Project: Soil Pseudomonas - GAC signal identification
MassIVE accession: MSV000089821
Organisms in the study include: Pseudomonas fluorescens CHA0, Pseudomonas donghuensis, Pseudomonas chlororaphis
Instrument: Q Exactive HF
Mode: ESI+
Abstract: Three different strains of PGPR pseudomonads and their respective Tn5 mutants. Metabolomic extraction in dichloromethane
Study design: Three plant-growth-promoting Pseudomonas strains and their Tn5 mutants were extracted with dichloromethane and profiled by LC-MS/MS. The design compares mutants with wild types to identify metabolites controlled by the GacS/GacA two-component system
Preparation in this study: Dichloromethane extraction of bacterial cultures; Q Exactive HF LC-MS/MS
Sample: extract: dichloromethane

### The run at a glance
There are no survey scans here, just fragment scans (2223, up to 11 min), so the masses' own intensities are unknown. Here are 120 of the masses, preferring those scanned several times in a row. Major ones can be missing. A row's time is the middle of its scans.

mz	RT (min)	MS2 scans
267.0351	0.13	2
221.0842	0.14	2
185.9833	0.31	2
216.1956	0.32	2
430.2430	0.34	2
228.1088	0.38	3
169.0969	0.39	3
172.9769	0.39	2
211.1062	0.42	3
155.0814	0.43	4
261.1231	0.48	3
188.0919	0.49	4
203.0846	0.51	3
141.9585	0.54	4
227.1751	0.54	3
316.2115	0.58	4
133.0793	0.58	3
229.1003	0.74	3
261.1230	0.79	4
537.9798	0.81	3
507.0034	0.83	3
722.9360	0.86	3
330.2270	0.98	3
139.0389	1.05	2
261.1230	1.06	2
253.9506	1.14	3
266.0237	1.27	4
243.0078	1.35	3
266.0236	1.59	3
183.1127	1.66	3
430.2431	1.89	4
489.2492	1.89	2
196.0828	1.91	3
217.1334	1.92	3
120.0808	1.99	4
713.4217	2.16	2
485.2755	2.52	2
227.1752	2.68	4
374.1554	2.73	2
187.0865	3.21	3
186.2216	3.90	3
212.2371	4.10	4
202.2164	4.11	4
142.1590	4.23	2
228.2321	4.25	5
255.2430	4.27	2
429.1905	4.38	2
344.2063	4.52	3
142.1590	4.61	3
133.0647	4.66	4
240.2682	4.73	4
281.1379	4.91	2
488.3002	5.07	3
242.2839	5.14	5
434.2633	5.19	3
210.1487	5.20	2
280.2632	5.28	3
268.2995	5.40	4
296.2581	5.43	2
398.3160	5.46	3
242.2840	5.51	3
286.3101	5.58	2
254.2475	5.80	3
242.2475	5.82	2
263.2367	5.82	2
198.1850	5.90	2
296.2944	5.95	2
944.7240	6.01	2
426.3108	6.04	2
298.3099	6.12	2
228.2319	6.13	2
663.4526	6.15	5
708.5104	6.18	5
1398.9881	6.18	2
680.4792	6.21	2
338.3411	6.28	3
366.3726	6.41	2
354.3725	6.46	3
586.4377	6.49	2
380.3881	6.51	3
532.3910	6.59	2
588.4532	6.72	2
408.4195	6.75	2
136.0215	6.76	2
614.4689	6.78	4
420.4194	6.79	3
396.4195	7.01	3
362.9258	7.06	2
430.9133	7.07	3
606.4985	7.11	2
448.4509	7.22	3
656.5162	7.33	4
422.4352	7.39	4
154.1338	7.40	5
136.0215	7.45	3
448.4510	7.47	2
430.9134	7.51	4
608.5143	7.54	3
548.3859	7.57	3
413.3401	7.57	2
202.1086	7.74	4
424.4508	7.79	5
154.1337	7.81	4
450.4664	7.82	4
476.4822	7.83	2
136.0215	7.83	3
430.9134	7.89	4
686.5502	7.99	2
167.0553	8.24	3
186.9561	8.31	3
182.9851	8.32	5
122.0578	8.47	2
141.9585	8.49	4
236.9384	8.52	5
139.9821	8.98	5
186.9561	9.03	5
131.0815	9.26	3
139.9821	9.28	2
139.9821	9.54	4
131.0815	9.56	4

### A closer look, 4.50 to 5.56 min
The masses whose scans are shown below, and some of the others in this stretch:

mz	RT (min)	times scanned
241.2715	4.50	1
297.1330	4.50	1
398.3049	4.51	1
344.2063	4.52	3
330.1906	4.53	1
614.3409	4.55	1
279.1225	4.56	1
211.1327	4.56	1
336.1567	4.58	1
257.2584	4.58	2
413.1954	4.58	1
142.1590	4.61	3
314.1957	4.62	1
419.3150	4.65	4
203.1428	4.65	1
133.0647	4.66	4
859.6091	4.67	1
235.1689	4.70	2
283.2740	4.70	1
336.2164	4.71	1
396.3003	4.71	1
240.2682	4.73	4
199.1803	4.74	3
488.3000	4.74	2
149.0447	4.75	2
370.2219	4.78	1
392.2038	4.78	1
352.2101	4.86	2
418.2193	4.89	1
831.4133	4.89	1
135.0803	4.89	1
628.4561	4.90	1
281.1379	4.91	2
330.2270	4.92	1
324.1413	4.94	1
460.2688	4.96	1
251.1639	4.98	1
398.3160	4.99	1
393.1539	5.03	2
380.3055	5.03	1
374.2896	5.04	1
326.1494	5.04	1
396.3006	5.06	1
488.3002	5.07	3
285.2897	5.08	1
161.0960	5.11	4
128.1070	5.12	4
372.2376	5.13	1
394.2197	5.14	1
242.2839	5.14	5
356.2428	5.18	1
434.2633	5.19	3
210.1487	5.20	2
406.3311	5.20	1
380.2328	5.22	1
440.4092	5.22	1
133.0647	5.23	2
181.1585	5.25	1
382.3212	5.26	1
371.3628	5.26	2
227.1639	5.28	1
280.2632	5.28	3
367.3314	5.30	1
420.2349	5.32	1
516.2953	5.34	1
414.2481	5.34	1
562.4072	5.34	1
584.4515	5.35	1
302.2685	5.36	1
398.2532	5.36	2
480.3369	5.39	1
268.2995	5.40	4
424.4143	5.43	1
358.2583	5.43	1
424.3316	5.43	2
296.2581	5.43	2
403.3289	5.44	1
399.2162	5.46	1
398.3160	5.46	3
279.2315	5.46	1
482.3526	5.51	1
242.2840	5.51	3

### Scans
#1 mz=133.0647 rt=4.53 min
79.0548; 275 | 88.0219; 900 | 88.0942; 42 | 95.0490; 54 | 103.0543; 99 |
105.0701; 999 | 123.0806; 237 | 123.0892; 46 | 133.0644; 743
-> Ion formula C9H9O+; adduct and structure open.
Peaks: m/z 133.0644 C9H9O+ (precursor); m/z 105.0701 C8H9+; m/z 103.0543 C8H7+; m/z 95.0490 C6H7O+; m/z 79.0548 C6H7+

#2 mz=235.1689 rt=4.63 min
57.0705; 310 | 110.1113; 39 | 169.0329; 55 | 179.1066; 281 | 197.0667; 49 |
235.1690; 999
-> Likely formula C15H22O2 ([M+H]+, ion C15H23O2+).
Chance of each structure for C15H22O2 [M+H]+: 3,5-Ditert-butyl-4-hydroxybenzaldehyde, CC(C)(C)c1cc(C=O)cc(C(C)(C)C)c1O: 36%; 3,5-Di-tert-butylsalicylaldehyde, CC(C)(C)c1cc(C=O)c(O)c(C(C)(C)C)c1: 7%; none of these: 57%
Peaks: m/z 235.1690 C15H23O2+ (precursor); m/z 179.1066 C11H15O2+; m/z 57.0705 C4H9+

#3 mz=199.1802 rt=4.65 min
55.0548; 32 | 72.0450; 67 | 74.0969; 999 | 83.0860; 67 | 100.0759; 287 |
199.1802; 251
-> Likely formula C11H22N2O ([M+H]+, ion C11H23N2O+). Class: Organic carbonic acids and derivatives.
Chance of each structure for C11H22N2O [M+H]+: 3-cyclohexyl-1,1-diethylurea, CCN(CC)C(=O)NC1CCCCC1: 20%; none of these: 80%
Peaks: m/z 199.1802 C11H23N2O+ (precursor); m/z 100.0759 C5H10NO+; m/z 83.0860 C6H11+; m/z 74.0969 C4H12N+; m/z 72.0450 C3H6NO+

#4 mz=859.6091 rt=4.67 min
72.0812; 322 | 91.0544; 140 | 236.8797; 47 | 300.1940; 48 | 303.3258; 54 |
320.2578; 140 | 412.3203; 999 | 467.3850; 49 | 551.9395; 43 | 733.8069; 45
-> By mass alone: 91.0544 C7H7+, 72.0812 C4H10N+.

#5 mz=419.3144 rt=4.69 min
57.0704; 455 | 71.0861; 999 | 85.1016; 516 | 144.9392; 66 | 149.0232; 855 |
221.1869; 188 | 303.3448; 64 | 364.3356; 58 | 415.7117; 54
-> Likely formula C26H42O4 ([M+H]+, ion C26H43O4+).
Peaks: m/z 149.0232 C8H5O3+; m/z 85.1016 C6H13+; m/z 71.0861 C5H11+; m/z 57.0704 C4H9+

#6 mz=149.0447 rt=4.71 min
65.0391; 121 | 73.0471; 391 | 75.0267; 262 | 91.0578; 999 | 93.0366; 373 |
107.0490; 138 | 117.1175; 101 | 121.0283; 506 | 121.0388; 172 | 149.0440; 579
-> Not annotated.

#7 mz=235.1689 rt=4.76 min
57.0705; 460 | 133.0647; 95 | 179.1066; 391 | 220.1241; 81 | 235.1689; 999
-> Likely formula C15H22O2 ([M+H]+, ion C15H23O2+).
Chance of each structure for C15H22O2 [M+H]+: Petasol, C=C(C)C1CC2(C)C(=CC1=O)CCC(O)C2C: 36%; 3,5-Ditert-butyl-4-hydroxybenzaldehyde, CC(C)(C)c1cc(C=O)cc(C(C)(C)C)c1O: 10%; CCc1ccc(C(=O)OC(CC)C(C)C)cc1: 4%; none of these: 50%
Peaks: m/z 235.1689 C15H23O2+ (precursor); m/z 179.1066 C11H15O2+; m/z 133.0647 C9H9O+; m/z 57.0705 C4H9+

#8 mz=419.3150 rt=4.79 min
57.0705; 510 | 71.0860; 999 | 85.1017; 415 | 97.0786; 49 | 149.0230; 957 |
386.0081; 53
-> Likely formula C26H42O4 ([M+H]+, ion C26H43O4+). Class: Benzene and substituted derivatives.
Peaks: m/z 149.0230 C8H5O3+; m/z 85.1017 C6H13+; m/z 71.0860 C5H11+; m/z 57.0705 C4H9+

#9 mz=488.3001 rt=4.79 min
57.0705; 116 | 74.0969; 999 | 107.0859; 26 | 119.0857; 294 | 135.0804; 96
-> Tentative formulas, best first: C28H42NO6+, score 0.85. If C28H42NO6+: peaks explained: 135.0804 C9H11O+, 119.0857 C9H11+, 74.0969 C4H12N+, 57.0705 C4H9+.

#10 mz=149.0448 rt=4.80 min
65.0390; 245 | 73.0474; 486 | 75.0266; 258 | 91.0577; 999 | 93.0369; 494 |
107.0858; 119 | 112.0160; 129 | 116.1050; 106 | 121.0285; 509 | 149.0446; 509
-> No confident match or formula.

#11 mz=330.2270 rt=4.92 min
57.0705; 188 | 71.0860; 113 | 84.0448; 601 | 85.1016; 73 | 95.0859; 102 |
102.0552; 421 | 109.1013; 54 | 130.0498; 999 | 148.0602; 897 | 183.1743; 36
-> glutamate dodecanoic acid, C17H31NO5, [M+H]+, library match (level 2). SMILES CCCCCCCCCCCC(=O)NC(CCC(=O)O)C(=O)O Chain, branch and double-bond positions are not determined.
Peaks: m/z 183.1743 C12H23O+; m/z 148.0602 C5H10NO4+; m/z 130.0498 C5H8NO3+; m/z 109.1013 C8H13+; m/z 102.0552 C4H8NO2+; m/z 95.0859 C7H11+; m/z 85.1016 C6H13+; m/z 84.0448 C4H6NO+; m/z 71.0860 C5H11+; m/z 57.0705 C4H9+

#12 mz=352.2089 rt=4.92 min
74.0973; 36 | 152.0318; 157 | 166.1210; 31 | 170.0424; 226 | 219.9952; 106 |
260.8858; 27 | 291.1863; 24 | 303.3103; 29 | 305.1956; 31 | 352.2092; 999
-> Comes out with scan 11, and together they fit one molecule, C17H31NO5, as [M+H]+ there and [M+Na]+ here. Tentatively glutamate dodecanoic acid, CCCCCCCCCCCC(=O)NC(CCC(=O)O)C(=O)O or a related isomer (C17H31NO5, [M+Na]+).
Peaks: m/z 352.2092 C17H31NNaO5+ (precursor); m/z 170.0424 C5H9NNaO4+; m/z 166.1210 C8H17NNaO+; m/z 152.0318 C5H7NNaO3+; m/z 74.0973 C4H12N+

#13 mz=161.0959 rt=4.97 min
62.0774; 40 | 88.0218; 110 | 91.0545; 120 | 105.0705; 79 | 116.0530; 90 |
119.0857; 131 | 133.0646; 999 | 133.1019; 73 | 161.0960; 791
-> Ion formula C11H13O+; adduct and structure open.
Chance of each structure for C11H14O2 [M+H-H2O]+: 3-(4-ethylphenyl)propanoic Acid, CCc1ccc(CCC(=O)O)cc1: 12%; Ethyl 3-phenylpropionate, CCOC(=O)CCc1ccccc1: 6%; none of these: 82%
Peaks: m/z 161.0960 C11H13O+ (precursor); m/z 133.1019 C10H13+; m/z 133.0646 C9H9O+; m/z 119.0857 C9H11+; m/z 105.0705 C8H9+; m/z 91.0545 C7H7+

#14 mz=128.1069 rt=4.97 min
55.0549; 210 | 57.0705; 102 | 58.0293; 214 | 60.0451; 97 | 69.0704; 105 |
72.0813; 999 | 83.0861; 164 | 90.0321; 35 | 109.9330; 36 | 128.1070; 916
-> Ion formula C7H14NO+; adduct and structure open.
Peaks: m/z 128.1070 C7H14NO+ (precursor); m/z 83.0861 C6H11+; m/z 72.0813 C4H10N+; m/z 69.0704 C5H9+; m/z 60.0451 C2H6NO+; m/z 58.0293 C2H4NO+; m/z 57.0705 C4H9+; m/z 55.0549 C4H7+

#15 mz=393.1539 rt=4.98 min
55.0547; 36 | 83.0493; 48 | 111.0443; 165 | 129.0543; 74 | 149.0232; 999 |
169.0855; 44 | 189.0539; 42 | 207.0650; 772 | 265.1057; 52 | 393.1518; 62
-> Ion formula probably C20H25O8+.
Chance of each structure for C20H24O8 [M+H]+: O=C1CCCCC(=O)OCCCOC(=O)c2ccccc2C(=O)OCCCO1 (in silico): 12%; O=C1CCCCC(=O)OCCCOC(=O)c2ccc(cc2)C(=O)OCCCO1 (in silico): 3%; none of these: 85%
Peaks: m/z 393.1518 C20H25O8+ (precursor); m/z 207.0650 C11H11O4+; m/z 189.0539 C11H9O3+; m/z 169.0855 C9H13O3+; m/z 149.0232 C8H5O3+; m/z 129.0543 C6H9O3+; m/z 111.0443 C6H7O2+; m/z 83.0493 C5H7O+

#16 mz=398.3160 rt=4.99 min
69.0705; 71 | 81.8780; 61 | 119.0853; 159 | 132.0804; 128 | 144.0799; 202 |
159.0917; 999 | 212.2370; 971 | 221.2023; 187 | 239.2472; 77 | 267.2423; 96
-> Tentative formulas, best first: C25H40N3O+, score 0.62. If right, neutral C25H39N3O, [M+H]+. If C25H40N3O+: assigned ions: 267.2423 C16H31N2O+, 221.2023 C14H25N2+, 212.2370 C14H30N+, 159.0917 C10H11N2+, 144.0799 C10H10N+, 132.0804 C9H10N+, 119.0853 C9H11+, 69.0705 C5H9+.

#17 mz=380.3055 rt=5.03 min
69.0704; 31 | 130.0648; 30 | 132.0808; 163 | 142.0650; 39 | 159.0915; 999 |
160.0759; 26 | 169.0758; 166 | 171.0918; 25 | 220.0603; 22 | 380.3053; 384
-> C25H38N3+ fits the precursor's mass; [M+H]+ of C25H37N3. Structure not assigned.
Peaks: m/z 380.3053 C25H38N3+ (precursor); m/z 169.0758 C11H9N2+; m/z 159.0915 C10H11N2+; m/z 132.0808 C9H10N+

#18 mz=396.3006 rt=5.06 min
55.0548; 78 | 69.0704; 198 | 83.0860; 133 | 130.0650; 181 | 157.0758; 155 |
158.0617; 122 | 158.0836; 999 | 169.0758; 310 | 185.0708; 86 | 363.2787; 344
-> Formula only (level 4): C25H37N3O, [M+H]+.
Peaks: m/z 185.0708 C11H9N2O+; m/z 169.0758 C11H9N2+; m/z 158.0836 C10H10N2+•; m/z 157.0758 C10H9N2+; m/z 130.0650 C9H8N+; m/z 83.0860 C6H11+; m/z 69.0704 C5H9+; m/z 55.0548 C4H7+

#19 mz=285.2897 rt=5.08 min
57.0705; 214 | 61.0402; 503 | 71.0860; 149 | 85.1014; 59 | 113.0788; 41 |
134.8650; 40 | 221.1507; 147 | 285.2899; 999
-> Likely formula C17H36N2O ([M+H]+, ion C17H37N2O+).
Chance of each structure for C17H36N2O [M+H]+: 14-methylpentadecylurea, CC(C)CCCCCCCCCCCCCNC(N)=O: 13%; none of these: 87%
Peaks: m/z 285.2899 C17H37N2O+ (precursor); m/z 85.1014 C6H13+; m/z 71.0860 C5H11+; m/z 57.0705 C4H9+

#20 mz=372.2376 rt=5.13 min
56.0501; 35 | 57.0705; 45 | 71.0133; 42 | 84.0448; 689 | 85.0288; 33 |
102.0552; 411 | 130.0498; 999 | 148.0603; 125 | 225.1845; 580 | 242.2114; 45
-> Likely formula C19H33NO6 ([M+H]+, ion C19H34NO6+).
Chance of each structure for C19H33NO6 [M+H]+: CCCCCCCCCCCC(=O)CC(=O)NC(CCC(=O)O)C(=O)O (in silico): 11%; CCCCCCCCCCCCC(=O)C(=O)NC(CCC(=O)O)C(=O)O (in silico): 4%; none of these: 85%
Peaks: m/z 242.2114 C14H28NO2+; m/z 225.1845 C14H25O2+; m/z 148.0603 C5H10NO4+; m/z 130.0498 C5H8NO3+; m/z 102.0552 C4H8NO2+; m/z 84.0448 C4H6NO+; m/z 71.0133 C3H3O2+; m/z 57.0705 C4H9+

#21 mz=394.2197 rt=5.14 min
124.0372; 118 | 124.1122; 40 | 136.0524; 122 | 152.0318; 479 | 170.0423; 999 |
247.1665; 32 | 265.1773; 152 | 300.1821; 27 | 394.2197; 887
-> Elutes with scan 20, and together they fit one molecule, C19H33NO6, as [M+H]+ there and [M+Na]+ here. That would make the ion C19H33NNaO6+.
Peaks: m/z 394.2197 C19H33NNaO6+ (precursor); m/z 265.1773 C14H26NaO3+; m/z 170.0423 C5H9NNaO4+; m/z 152.0318 C5H7NNaO3+; m/z 136.0524 C8H8O2+•; m/z 124.0372 C4H7NNaO2+

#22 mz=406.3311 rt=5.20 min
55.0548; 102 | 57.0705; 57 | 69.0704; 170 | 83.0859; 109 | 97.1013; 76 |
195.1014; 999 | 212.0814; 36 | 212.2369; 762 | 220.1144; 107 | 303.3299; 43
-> Ion formula C25H44NO3+; adduct and structure open.
Peaks: m/z 212.2369 C14H30N+; m/z 195.1014 C11H15O3+; m/z 97.1013 C7H13+; m/z 83.0859 C6H11+; m/z 69.0704 C5H9+; m/z 57.0705 C4H9+; m/z 55.0548 C4H7+

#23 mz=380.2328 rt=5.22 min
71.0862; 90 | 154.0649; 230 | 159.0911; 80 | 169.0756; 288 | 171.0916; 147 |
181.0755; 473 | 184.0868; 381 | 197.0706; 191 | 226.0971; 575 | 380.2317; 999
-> Ion formula probably C23H30N3O2+.
Peaks: m/z 380.2317 C23H30N3O2+ (precursor); m/z 226.0971 C13H12N3O+; m/z 197.0706 C12H9N2O+; m/z 184.0868 C11H10N3+; m/z 181.0755 C12H9N2+; m/z 171.0916 C11H11N2+; m/z 169.0756 C11H9N2+; m/z 159.0911 C10H11N2+; m/z 154.0649 C11H8N+; m/z 71.0862 C5H11+

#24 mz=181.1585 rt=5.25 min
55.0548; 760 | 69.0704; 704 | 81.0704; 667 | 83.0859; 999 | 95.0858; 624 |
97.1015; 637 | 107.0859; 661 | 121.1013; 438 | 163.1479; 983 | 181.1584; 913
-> Ion formula C12H21O+; adduct and structure open.
Peaks: m/z 181.1584 C12H21O+ (precursor); m/z 163.1479 C12H19+; m/z 121.1013 C9H13+; m/z 107.0859 C8H11+; m/z 97.1015 C7H13+; m/z 95.0858 C7H11+; m/z 83.0859 C6H11+; m/z 81.0704 C6H9+; m/z 69.0704 C5H9+; m/z 55.0548 C4H7+

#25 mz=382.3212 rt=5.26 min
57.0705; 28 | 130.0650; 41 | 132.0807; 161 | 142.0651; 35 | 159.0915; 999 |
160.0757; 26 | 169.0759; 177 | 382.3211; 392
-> Tentative formulas, best first: C25H40N3+, score 0.86. If right, neutral C25H39N3, [M+H]+. If C25H40N3+: assigned product ions: 169.0759 C11H9N2+, 159.0915 C10H11N2+, 132.0807 C9H10N+, 130.0650 C9H8N+.

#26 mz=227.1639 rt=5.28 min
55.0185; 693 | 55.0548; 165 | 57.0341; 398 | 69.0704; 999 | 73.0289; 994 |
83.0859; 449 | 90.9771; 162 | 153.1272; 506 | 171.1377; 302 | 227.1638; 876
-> Ion formula C13H23O3+; adduct and structure open.
Chance of each structure for C13H22O3 [M+H]+: oxiran-2-ylmethyl dec-2-enoate, CCCCCCCC=CC(=O)OCC1CO1: 24%; none of these: 76%
Peaks: m/z 227.1638 C13H23O3+ (precursor); m/z 171.1377 C10H19O2+; m/z 153.1272 C10H17O+; m/z 83.0859 C6H11+; m/z 73.0289 C3H5O2+; m/z 69.0704 C5H9+; m/z 57.0341 C3H5O+; m/z 55.0548 C4H7+; m/z 55.0185 C3H3O+

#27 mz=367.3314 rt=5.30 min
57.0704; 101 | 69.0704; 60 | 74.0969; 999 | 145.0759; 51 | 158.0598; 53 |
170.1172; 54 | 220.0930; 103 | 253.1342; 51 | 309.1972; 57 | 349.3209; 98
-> Ion formula probably C22H43N2O2+.
Chance of each structure for C22H42N2O2 [M+H]+: N',N'-diethyloctadec-9-enediamide, CCN(CC)C(=O)CCCCCCCC=CCCCCCCCC(N)=O: 9%; none of these: 91%
Peaks: m/z 349.3209 C22H41N2O+; m/z 170.1172 C9H16NO2+; m/z 74.0969 C4H12N+; m/z 69.0704 C5H9+; m/z 57.0704 C4H9+

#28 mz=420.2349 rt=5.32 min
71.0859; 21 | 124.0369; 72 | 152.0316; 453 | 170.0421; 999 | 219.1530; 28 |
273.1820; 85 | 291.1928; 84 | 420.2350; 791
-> Likely formula C21H35NO6 ([M+Na]+, ion C21H35NNaO6+). Class: Carboxylic acids and derivatives.
Peaks: m/z 420.2350 C21H35NNaO6+ (precursor); m/z 291.1928 C16H28NaO3+; m/z 273.1820 C16H26NaO2+; m/z 170.0421 C5H9NNaO4+; m/z 152.0316 C5H7NNaO3+; m/z 124.0369 C4H7NNaO2+

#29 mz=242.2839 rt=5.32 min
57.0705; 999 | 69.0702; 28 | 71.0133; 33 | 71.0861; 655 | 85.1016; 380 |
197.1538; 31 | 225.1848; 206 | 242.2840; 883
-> Ion formula C16H36N+; adduct and structure open.
Peaks: m/z 242.2840 C16H36N+ (precursor); m/z 85.1016 C6H13+; m/z 71.0861 C5H11+; m/z 57.0705 C4H9+

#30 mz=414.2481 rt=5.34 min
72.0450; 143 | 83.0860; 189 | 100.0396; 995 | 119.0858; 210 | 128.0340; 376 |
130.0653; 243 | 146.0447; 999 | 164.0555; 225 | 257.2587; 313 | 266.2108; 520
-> Ion formula probably C21H36NO7+.
Peaks: m/z 266.2108 C16H28NO2+; m/z 164.0555 C5H10NO5+; m/z 146.0447 C5H8NO4+; m/z 130.0653 C9H8N+; m/z 128.0340 C5H6NO3+; m/z 119.0858 C9H11+; m/z 100.0396 C4H6NO2+; m/z 83.0860 C6H11+; m/z 72.0450 C3H6NO+

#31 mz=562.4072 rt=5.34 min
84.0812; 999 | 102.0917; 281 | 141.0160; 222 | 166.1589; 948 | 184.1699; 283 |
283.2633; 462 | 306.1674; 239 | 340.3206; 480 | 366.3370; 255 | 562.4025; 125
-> Likely formula C31H57NO6 ([M+Na]+, ion C31H57NNaO6+).
Chance of each structure for C31H57NO6 [M+Na]+: CCCCCCCCCCCCCCCC(=O)OCCN1C(C)(C)CC(OC(=O)CCC(=O)O)CC1(C)C (in silico): 19%; none of these: 81%
Peaks: m/z 562.4025 C31H57NNaO6+ (precursor); m/z 366.3370 C23H44NO2+; m/z 340.3206 C21H42NO2+; m/z 306.1674 C15H25NNaO4+; m/z 283.2633 C18H35O2+; m/z 184.1699 C11H22NO+; m/z 166.1589 C11H20N+; m/z 141.0160 C4H6NaO4+; m/z 102.0917 C5H12NO+; m/z 84.0812 C5H10N+

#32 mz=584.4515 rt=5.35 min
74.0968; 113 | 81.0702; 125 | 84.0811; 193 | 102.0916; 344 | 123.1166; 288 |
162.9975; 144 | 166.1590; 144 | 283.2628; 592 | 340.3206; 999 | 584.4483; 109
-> Likely formula C33H61NO7 ([M+H]+, ion C33H62NO7+). A better scan would help confirm this.
Chance of each structure for C33H61NO7 [M+H]+: CCCCCCCCCCCCCCCC(=O)OCCN1C(C)(C)CC(OC(=O)CCC(=O)OCCO)CC1(C)C (in silico): 17%; none of these: 83%
Peaks: m/z 584.4483 C33H62NO7+ (precursor); m/z 340.3206 C21H42NO2+; m/z 283.2628 C18H35O2+; m/z 166.1590 C11H20N+; m/z 123.1166 C9H15+; m/z 102.0916 C5H12NO+; m/z 84.0811 C5H10N+; m/z 81.0702 C6H9+; m/z 74.0968 C4H12N+

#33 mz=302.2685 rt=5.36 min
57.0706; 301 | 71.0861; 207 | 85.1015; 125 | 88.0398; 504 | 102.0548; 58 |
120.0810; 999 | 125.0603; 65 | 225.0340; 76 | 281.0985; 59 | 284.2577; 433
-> Tentatively 3-hydroxy-2-(tetradecylamino)propanoic acid, CCCCCCCCCCCCCCNC(CO)C(=O)O or a related isomer (C17H35NO3, [M+H]+).
Chance of each structure for C17H35NO3 [M+H]+: 3-hydroxy-2-(tetradecylamino)propanoic acid, CCCCCCCCCCCCCCNC(CO)C(=O)O: 26%; CCCCCCCCCCCCCNC(C(=O)O)C(C)O: 12%; none of these: 62%
Peaks: m/z 284.2577 C17H34NO2+; m/z 125.0603 C7H9O2+; m/z 120.0810 C8H10N+; m/z 102.0548 C4H8NO2+; m/z 88.0398 C3H6NO2+; m/z 85.1015 C6H13+; m/z 71.0861 C5H11+; m/z 57.0706 C4H9+

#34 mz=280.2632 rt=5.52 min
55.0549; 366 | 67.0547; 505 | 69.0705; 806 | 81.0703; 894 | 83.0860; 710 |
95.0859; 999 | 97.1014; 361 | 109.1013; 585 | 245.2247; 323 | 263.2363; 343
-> Tentatively the lipid FA 18:2 amide (C18H33NO, [M+H]+).
Peaks: m/z 263.2363 C18H31O+; m/z 109.1013 C8H13+; m/z 97.1014 C7H13+; m/z 95.0859 C7H11+; m/z 83.0860 C6H11+; m/z 81.0703 C6H9+; m/z 69.0705 C5H9+; m/z 67.0547 C5H7+; m/z 55.0549 C4H7+

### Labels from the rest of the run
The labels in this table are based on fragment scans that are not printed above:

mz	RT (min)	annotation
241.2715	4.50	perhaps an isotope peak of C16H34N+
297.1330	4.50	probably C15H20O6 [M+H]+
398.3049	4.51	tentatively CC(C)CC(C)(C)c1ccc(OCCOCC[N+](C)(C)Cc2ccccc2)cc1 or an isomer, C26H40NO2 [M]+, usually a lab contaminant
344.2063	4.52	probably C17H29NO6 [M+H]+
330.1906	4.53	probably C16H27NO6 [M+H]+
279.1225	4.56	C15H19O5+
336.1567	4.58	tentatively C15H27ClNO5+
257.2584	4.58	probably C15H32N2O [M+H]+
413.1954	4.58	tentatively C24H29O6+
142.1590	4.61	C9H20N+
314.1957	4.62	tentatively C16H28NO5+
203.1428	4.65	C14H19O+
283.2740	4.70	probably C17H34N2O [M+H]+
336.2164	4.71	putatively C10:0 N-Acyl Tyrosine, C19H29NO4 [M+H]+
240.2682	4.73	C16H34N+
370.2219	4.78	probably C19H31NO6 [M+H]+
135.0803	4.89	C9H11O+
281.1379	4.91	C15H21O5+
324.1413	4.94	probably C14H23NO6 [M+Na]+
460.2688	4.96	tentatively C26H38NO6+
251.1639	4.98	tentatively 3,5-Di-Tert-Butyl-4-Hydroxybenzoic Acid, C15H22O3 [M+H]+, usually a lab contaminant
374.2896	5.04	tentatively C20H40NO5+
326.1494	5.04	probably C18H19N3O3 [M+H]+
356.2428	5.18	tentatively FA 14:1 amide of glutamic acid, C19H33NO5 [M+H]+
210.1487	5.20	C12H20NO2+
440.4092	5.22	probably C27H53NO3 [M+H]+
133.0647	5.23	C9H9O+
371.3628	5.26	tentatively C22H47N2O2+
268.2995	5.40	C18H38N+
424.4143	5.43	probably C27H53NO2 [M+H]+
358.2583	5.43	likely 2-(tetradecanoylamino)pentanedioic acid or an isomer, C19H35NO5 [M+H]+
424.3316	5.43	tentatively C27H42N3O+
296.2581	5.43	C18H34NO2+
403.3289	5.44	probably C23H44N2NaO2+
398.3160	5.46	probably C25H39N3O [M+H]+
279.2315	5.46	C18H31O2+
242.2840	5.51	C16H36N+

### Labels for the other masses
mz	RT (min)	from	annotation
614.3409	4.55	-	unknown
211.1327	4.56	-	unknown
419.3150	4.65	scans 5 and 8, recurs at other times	probably C26H42O4 [M+H]+ (perhaps background, or a peak's tail)
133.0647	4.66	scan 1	C9H9O+
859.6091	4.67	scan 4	unknown
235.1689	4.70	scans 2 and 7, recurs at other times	probably C15H22O2 [M+H]+ (perhaps background, or a peak's tail)
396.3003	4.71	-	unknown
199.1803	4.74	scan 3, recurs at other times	probably C11H22N2O [M+H]+ (perhaps background, or a peak's tail)
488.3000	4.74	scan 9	unknown
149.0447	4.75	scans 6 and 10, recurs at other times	unknown (perhaps background, or a peak's tail)
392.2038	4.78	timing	probably [M+Na]+ of the molecule that gives 370.2219 (C19H31NO6)
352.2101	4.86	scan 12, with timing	probably [M+Na]+ of the molecule that gives 330.2270 (putatively glutamate dodecanoic acid or an isomer)
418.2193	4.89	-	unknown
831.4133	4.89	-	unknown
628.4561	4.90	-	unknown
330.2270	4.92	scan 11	putatively glutamate dodecanoic acid or an isomer, C17H31NO5 [M+H]+
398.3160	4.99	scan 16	unknown
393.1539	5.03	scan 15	tentatively C20H25O8+
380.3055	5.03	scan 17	probably C25H37N3 [M+H]+
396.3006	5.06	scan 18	probably C25H37N3O [M+H]+
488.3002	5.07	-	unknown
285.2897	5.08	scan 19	probably C17H36N2O [M+H]+
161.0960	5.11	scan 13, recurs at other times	C11H13O+ (perhaps background, or a peak's tail)
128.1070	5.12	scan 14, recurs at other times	C7H14NO+ (perhaps background, or a peak's tail)
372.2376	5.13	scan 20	probably C19H33NO6 [M+H]+
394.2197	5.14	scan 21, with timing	probably [M+Na]+ of the molecule that gives 372.2376 (C19H33NO6)
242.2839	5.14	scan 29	C16H36N+
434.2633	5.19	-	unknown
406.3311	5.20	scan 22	C25H44NO3+
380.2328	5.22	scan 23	tentatively C23H30N3O2+
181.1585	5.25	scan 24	C12H21O+
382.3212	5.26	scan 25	unknown
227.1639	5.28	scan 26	C13H23O3+
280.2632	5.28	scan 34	tentatively FA 18:2 amide, C18H33NO [M+H]+
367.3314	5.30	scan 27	tentatively C22H43N2O2+
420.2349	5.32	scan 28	probably C21H35NO6 [M+Na]+
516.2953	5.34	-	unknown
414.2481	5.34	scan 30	tentatively C21H36NO7+
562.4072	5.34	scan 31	probably C31H57NO6 [M+Na]+
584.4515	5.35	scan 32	probably C33H61NO7 [M+H]+
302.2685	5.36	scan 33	tentatively 3-hydroxy-2-(tetradecylamino)propanoic acid or an isomer, C17H35NO3 [M+H]+
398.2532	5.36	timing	probably [M+H]+ of the molecule that gives 420.2349 (C21H35NO6)
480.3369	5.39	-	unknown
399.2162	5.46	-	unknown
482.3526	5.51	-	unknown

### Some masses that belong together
- At 4.78 min, 2 masses probably come from one molecule, C19H31NO6: 370.2219 [M+H]+ and 392.2038 [M+Na]+.
- At 4.92 min, 2 masses probably come from one molecule, putatively glutamate dodecanoic acid or an isomer (C17H31NO5): 330.2270 [M+H]+ and 352.2101 [M+Na]+.
- At 5.13 min, 2 masses probably come from one molecule, C19H33NO6: 372.2376 [M+H]+ and 394.2197 [M+Na]+.
- At 5.32 min, 2 masses probably come from one molecule, C21H35NO6: 420.2349 [M+Na]+ and 398.2532 [M+H]+.